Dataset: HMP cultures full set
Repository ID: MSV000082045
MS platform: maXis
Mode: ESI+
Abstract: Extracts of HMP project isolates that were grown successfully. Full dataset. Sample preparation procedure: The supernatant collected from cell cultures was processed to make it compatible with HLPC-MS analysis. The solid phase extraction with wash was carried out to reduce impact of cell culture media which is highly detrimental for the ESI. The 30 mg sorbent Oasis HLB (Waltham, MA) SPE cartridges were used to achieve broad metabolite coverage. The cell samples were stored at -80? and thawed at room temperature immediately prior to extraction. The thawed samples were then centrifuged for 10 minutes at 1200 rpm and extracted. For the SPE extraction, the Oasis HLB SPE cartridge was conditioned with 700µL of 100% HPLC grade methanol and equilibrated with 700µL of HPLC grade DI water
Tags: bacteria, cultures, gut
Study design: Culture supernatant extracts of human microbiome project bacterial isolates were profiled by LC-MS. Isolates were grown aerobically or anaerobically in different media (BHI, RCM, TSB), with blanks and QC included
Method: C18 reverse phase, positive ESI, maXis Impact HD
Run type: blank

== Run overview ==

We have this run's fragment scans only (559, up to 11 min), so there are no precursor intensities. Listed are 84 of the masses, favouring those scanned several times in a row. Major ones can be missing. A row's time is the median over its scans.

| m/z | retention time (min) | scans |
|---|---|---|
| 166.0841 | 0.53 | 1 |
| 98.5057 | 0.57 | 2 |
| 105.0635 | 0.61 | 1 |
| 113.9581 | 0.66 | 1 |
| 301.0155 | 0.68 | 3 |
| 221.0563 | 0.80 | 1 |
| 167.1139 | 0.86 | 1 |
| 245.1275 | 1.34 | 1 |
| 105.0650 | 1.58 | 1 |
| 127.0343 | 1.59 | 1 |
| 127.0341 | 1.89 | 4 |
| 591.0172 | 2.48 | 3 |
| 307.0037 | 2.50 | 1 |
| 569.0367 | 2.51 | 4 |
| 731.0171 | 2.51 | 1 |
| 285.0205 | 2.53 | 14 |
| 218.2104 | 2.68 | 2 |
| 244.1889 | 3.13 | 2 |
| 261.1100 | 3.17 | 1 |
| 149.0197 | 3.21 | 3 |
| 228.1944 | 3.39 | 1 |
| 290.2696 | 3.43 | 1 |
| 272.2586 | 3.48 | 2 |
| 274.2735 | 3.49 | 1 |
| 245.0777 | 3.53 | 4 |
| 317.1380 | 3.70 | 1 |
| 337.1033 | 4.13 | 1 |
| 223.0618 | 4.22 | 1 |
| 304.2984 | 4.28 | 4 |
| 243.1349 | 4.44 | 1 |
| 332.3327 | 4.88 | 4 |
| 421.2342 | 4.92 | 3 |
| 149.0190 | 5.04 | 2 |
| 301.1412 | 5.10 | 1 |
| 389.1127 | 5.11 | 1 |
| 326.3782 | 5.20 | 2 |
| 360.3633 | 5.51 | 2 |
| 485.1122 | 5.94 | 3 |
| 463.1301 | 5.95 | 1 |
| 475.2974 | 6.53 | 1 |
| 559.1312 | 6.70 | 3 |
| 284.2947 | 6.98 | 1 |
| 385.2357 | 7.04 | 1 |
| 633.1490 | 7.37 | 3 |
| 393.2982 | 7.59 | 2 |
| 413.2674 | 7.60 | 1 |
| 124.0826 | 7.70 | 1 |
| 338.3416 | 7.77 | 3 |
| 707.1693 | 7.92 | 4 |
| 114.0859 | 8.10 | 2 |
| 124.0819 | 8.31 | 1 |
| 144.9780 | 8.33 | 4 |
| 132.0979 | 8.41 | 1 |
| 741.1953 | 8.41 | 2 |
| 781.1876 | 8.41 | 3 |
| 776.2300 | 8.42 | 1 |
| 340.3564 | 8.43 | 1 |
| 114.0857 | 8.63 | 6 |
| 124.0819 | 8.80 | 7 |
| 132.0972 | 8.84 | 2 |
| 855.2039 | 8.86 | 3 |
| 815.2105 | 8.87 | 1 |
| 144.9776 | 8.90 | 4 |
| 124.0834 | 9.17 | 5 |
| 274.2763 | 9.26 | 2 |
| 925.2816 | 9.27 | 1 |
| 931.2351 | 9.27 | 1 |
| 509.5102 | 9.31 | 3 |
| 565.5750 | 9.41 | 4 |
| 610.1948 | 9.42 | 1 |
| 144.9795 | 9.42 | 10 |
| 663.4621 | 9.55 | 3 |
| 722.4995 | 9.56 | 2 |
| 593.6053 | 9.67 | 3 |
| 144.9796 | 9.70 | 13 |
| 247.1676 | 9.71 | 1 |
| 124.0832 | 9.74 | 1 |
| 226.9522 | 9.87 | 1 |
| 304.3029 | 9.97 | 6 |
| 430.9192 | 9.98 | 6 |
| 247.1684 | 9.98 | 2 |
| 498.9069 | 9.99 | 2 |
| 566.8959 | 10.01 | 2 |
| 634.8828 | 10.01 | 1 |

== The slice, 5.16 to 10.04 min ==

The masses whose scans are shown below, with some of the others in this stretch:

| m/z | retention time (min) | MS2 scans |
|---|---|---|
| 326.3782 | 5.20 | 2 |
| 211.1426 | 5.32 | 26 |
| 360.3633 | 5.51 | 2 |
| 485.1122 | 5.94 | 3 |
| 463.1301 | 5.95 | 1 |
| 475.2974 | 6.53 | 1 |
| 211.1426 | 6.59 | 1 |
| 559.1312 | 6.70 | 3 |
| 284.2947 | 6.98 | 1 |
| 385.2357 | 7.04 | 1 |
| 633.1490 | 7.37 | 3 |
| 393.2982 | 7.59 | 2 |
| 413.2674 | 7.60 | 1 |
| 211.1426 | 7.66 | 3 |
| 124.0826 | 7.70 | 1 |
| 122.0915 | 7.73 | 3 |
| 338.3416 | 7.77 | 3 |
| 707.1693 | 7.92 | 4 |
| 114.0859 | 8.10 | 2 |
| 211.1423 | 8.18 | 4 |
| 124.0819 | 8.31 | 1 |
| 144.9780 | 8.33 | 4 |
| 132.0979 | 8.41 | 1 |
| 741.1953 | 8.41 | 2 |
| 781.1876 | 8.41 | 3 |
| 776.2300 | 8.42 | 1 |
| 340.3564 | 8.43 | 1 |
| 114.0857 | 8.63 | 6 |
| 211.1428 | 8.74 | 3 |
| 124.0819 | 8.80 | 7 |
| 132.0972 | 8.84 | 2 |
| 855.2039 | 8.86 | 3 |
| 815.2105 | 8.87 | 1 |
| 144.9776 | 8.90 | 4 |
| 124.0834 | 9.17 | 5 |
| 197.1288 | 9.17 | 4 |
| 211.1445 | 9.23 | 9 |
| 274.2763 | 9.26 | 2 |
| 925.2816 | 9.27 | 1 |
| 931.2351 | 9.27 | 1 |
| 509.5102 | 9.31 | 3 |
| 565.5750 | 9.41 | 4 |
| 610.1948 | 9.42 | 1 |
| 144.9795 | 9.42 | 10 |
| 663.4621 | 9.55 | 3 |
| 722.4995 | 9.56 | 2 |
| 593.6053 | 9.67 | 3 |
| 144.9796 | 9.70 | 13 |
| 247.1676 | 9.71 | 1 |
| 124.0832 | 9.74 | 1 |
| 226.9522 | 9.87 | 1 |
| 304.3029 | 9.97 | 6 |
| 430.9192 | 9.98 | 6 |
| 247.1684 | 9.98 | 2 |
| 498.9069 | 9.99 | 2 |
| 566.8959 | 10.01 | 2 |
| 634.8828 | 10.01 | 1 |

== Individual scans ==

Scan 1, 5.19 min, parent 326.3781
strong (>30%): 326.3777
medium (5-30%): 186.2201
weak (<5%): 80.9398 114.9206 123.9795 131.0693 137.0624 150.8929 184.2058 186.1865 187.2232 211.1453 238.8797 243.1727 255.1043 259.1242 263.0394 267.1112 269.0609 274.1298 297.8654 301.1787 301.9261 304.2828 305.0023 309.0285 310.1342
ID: [M]+ of C22H48N; a weak lead is Didecyl-dimethylammonium, CCCCCCCCCC[N+](C)(C)CCCCCCCCCC or something close to it. Likely class: Organonitrogen compounds.
Annotated peaks: 326.3777 C22H48N+ precursor; 186.2201 C12H28N+ (C10H20 lost); 184.2058 C12H26N+ (C10H22 lost)

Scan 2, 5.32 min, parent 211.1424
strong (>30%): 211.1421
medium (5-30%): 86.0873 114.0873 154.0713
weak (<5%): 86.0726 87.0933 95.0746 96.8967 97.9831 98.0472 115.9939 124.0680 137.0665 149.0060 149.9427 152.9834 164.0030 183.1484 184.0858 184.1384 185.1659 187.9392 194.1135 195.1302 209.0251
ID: Composition C11H19N2O2+; not identified further. A better scan would help confirm this.

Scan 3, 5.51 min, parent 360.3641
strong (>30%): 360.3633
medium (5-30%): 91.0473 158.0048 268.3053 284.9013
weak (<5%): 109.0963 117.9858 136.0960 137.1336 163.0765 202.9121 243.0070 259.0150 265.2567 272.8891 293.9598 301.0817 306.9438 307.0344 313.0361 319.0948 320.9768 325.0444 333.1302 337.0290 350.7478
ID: Ion formula probably C25H46N+. A better scan would help confirm this.

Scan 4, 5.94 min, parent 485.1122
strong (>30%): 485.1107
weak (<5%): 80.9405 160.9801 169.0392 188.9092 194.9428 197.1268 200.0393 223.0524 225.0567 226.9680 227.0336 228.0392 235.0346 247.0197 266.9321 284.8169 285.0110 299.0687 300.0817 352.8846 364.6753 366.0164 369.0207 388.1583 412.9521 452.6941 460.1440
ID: Ion formula probably C23H21F3N2NaO3S+. This ion alone may not settle the call.
Annotated peaks: 485.1107 C23H21F3N2NaO3S+ precursor; 369.0207 C20H8F3O2S+; 225.0567 C11H13O3S+

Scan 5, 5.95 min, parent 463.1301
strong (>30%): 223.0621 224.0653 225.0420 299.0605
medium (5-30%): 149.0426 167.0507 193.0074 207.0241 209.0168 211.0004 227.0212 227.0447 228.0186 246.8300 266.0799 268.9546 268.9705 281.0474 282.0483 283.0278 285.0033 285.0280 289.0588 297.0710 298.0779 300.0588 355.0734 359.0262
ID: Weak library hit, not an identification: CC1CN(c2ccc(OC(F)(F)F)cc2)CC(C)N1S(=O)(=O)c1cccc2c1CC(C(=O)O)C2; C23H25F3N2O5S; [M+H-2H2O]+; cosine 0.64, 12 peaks. Formula: undetermined.

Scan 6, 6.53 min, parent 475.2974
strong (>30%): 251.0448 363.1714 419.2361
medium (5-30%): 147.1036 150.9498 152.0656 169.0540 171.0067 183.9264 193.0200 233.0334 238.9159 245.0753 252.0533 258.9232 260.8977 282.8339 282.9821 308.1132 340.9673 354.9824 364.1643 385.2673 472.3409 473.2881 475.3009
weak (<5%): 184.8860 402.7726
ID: Ion formula probably C28H44O4P+.
Structure candidates for C28H43O4P [M+H]+, most likely first: 0.34 CC(C)(C)CC(C)(C)c1ccc(OP(=O)(O)Oc2ccc(C(C)(C)CC(C)(C)C)cc2)cc1; 0.07 bis(4-octylphenyl) hydrogen phosphate, CCCCCCCCc1ccc(OP(=O)(O)Oc2ccc(CCCCCCCC)cc2)cc1; 0.59 something else
Annotated peaks: 475.3009 C28H44O4P+ precursor; 419.2361 C24H36O4P+ (C4H8 lost); 363.1714 C20H28O4P+ (C8H16 lost); 251.0448 C12H12O4P+

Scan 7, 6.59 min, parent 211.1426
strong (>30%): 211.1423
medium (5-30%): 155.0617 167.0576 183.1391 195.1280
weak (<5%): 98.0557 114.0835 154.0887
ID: Ion formula probably C11H19N2O2+. A better scan would help confirm this.

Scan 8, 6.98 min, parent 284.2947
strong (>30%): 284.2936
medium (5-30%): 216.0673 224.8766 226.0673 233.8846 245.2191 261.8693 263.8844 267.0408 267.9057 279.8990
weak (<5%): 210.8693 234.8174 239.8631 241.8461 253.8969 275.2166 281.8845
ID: Ion formula probably C18H38NO+.

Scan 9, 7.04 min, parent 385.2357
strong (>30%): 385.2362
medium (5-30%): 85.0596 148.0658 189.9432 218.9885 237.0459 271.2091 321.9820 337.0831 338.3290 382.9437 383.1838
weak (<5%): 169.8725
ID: Ion formula probably C22H34NaO4+. A better scan would help confirm this.

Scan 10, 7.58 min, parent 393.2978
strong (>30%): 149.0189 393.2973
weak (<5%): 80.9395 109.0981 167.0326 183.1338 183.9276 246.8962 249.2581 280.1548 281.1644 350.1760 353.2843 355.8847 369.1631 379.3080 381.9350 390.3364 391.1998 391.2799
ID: Ion formula probably C22H42NaO4+. A better scan would help confirm this.

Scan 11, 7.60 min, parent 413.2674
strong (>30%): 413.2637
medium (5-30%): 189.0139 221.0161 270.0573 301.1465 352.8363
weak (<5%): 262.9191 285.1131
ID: Ion formula probably C24H38NaO4+.

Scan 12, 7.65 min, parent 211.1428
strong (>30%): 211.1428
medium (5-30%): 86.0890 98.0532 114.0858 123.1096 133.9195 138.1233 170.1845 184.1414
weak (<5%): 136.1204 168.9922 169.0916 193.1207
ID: Ion formula probably C11H19N2O2+. A better scan would help confirm this.

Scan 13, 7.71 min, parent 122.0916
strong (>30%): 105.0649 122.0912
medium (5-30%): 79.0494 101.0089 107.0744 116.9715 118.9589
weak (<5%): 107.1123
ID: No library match. Ranked ion formulas (unconfirmed): C3H12N3O2+ 0.89. Top candidate: [M+H]+ of C3H11N3O2. Losses from the precursor: NH3 to 105.0649.

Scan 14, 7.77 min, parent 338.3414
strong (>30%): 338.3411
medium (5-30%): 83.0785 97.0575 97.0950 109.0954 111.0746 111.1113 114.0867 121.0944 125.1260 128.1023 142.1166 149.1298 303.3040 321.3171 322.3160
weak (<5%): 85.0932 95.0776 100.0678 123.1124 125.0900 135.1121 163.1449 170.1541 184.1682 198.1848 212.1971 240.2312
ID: Composition C22H44NO+; not identified further.

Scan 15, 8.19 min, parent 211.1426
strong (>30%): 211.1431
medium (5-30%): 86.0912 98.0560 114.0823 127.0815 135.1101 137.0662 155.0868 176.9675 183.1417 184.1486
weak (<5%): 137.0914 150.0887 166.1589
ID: Composition C11H19N2O2+; not identified further. A better scan would help confirm this.

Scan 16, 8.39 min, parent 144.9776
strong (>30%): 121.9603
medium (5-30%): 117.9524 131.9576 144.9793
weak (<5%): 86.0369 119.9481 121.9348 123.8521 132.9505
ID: Likely inorganic or metal-containing ion. A better scan would help confirm this.

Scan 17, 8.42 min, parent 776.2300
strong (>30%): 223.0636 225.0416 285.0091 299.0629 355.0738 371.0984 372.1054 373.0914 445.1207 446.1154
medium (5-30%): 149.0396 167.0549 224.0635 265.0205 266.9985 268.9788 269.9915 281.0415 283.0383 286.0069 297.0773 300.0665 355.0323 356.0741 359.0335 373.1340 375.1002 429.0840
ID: Likely siloxane background ion.

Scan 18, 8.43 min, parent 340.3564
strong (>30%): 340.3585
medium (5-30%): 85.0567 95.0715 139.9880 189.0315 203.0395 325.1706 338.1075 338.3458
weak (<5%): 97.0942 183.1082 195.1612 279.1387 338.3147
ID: Ion formula probably C22H46NO+. A better scan would help confirm this.

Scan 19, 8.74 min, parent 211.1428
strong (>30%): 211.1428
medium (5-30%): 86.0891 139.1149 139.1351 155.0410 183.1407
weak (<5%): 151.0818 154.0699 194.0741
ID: Composition C11H19N2O2+; not identified further. A better scan would help confirm this.

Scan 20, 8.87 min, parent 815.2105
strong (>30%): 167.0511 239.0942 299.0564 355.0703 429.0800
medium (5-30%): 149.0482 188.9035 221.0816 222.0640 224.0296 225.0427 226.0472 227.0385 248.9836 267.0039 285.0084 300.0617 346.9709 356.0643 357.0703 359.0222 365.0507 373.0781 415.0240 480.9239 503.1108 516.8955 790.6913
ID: Likely siloxane background ion. A better scan would help confirm this.

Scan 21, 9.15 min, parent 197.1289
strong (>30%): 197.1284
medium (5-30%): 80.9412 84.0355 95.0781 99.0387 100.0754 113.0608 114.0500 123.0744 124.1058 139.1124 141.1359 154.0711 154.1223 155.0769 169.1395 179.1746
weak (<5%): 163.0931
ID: Ion formula probably C10H17N2O2+. A better scan would help confirm this.

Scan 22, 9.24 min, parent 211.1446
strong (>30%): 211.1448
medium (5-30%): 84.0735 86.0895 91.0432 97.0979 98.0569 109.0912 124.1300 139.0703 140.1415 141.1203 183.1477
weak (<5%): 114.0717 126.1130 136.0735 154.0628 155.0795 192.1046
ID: Composition C11H19N2O2+; not identified further. A better scan would help confirm this.

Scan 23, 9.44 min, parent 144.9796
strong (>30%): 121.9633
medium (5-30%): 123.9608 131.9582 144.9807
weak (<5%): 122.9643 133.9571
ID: Likely inorganic or metal-containing ion.

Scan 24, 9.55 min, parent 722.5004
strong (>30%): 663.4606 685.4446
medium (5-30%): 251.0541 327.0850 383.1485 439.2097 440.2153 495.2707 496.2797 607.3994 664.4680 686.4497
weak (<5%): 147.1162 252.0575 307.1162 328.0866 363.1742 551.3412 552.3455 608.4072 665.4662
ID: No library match. Ranked ion formulas (unconfirmed): C44H68NO7+ 0.31.

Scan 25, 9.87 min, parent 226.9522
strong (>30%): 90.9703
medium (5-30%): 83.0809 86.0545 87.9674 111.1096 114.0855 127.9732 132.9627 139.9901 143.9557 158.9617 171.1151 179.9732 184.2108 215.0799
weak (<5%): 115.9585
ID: Likely salt cluster ion. A better scan would help confirm this.

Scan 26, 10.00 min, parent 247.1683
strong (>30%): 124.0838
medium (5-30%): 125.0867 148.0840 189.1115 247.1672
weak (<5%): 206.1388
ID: Ion formula probably C12H19N6+. A better scan would help confirm this. Some main peaks are unassigned, so the spectrum may be mixed.

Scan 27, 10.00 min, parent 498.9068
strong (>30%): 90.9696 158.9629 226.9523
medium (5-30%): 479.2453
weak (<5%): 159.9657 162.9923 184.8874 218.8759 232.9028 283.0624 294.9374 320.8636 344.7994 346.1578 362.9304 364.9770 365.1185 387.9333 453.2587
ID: Likely inorganic or metal-containing ion.

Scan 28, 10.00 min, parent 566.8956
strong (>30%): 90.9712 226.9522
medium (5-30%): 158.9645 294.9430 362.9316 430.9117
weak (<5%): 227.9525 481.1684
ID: Likely inorganic or metal-containing ion.

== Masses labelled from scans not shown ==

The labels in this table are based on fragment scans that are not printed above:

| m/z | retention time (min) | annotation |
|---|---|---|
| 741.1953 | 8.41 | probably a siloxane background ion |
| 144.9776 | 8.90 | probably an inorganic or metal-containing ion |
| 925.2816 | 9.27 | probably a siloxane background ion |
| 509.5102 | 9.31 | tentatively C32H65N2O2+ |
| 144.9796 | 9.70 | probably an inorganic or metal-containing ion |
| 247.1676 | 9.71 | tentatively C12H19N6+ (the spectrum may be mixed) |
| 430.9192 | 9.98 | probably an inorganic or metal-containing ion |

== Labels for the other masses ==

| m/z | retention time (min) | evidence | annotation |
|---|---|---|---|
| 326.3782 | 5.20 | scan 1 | tentatively Didecyl-dimethylammonium or an isomer, C22H48N [M]+, usually a lab contaminant |
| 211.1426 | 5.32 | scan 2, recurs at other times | probably C11H19N2O2+ (perhaps background, or a peak's tail) |
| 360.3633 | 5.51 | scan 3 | tentatively C25H46N+ |
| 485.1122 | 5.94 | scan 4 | tentatively C23H21F3N2NaO3S+ |
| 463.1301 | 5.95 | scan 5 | no label |
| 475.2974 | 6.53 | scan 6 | tentatively C28H44O4P+ |
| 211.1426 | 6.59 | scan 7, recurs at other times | tentatively C11H19N2O2+ (perhaps background, or a peak's tail) |
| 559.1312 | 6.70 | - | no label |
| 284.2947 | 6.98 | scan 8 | tentatively C18H38NO+ |
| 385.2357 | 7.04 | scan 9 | tentatively C22H34NaO4+ |
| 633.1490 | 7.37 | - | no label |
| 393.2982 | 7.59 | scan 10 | tentatively C22H42NaO4+ |
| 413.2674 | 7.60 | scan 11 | tentatively C24H38NaO4+ |
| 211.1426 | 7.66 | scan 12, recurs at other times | tentatively C11H19N2O2+ (perhaps background, or a peak's tail) |
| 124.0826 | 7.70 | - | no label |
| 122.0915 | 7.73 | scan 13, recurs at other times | no label (perhaps background, or a peak's tail) |
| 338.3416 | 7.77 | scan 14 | probably C22H44NO+ |
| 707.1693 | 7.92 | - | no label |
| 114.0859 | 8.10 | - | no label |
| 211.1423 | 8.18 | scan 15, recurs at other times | probably C11H19N2O2+ (perhaps background, or a peak's tail) |
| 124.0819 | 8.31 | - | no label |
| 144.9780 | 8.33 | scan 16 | probably an inorganic or metal-containing ion |
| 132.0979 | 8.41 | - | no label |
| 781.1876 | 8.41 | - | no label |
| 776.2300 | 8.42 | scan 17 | probably a siloxane background ion |
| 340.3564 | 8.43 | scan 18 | tentatively C22H46NO+ |
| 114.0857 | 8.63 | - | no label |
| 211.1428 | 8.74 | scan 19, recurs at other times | probably C11H19N2O2+ (perhaps background, or a peak's tail) |
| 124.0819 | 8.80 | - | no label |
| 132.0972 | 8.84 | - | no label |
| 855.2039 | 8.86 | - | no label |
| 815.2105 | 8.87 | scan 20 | probably a siloxane background ion |
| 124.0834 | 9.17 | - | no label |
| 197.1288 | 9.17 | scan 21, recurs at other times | tentatively C10H17N2O2+ (perhaps background, or a peak's tail) |
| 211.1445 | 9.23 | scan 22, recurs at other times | probably C11H19N2O2+ (perhaps background, or a peak's tail) |
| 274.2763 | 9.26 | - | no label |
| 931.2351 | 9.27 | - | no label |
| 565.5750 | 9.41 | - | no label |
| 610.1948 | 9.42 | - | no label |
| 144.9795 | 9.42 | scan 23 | probably an inorganic or metal-containing ion |
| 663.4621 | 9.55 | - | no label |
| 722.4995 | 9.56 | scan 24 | no label |
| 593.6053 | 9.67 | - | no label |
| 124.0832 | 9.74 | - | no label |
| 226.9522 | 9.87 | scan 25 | probably a salt cluster ion |
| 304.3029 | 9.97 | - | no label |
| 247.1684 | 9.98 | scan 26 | tentatively C12H19N6+ (the spectrum may be mixed) |
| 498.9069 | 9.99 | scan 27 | probably an inorganic or metal-containing ion |
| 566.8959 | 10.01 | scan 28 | probably an inorganic or metal-containing ion |
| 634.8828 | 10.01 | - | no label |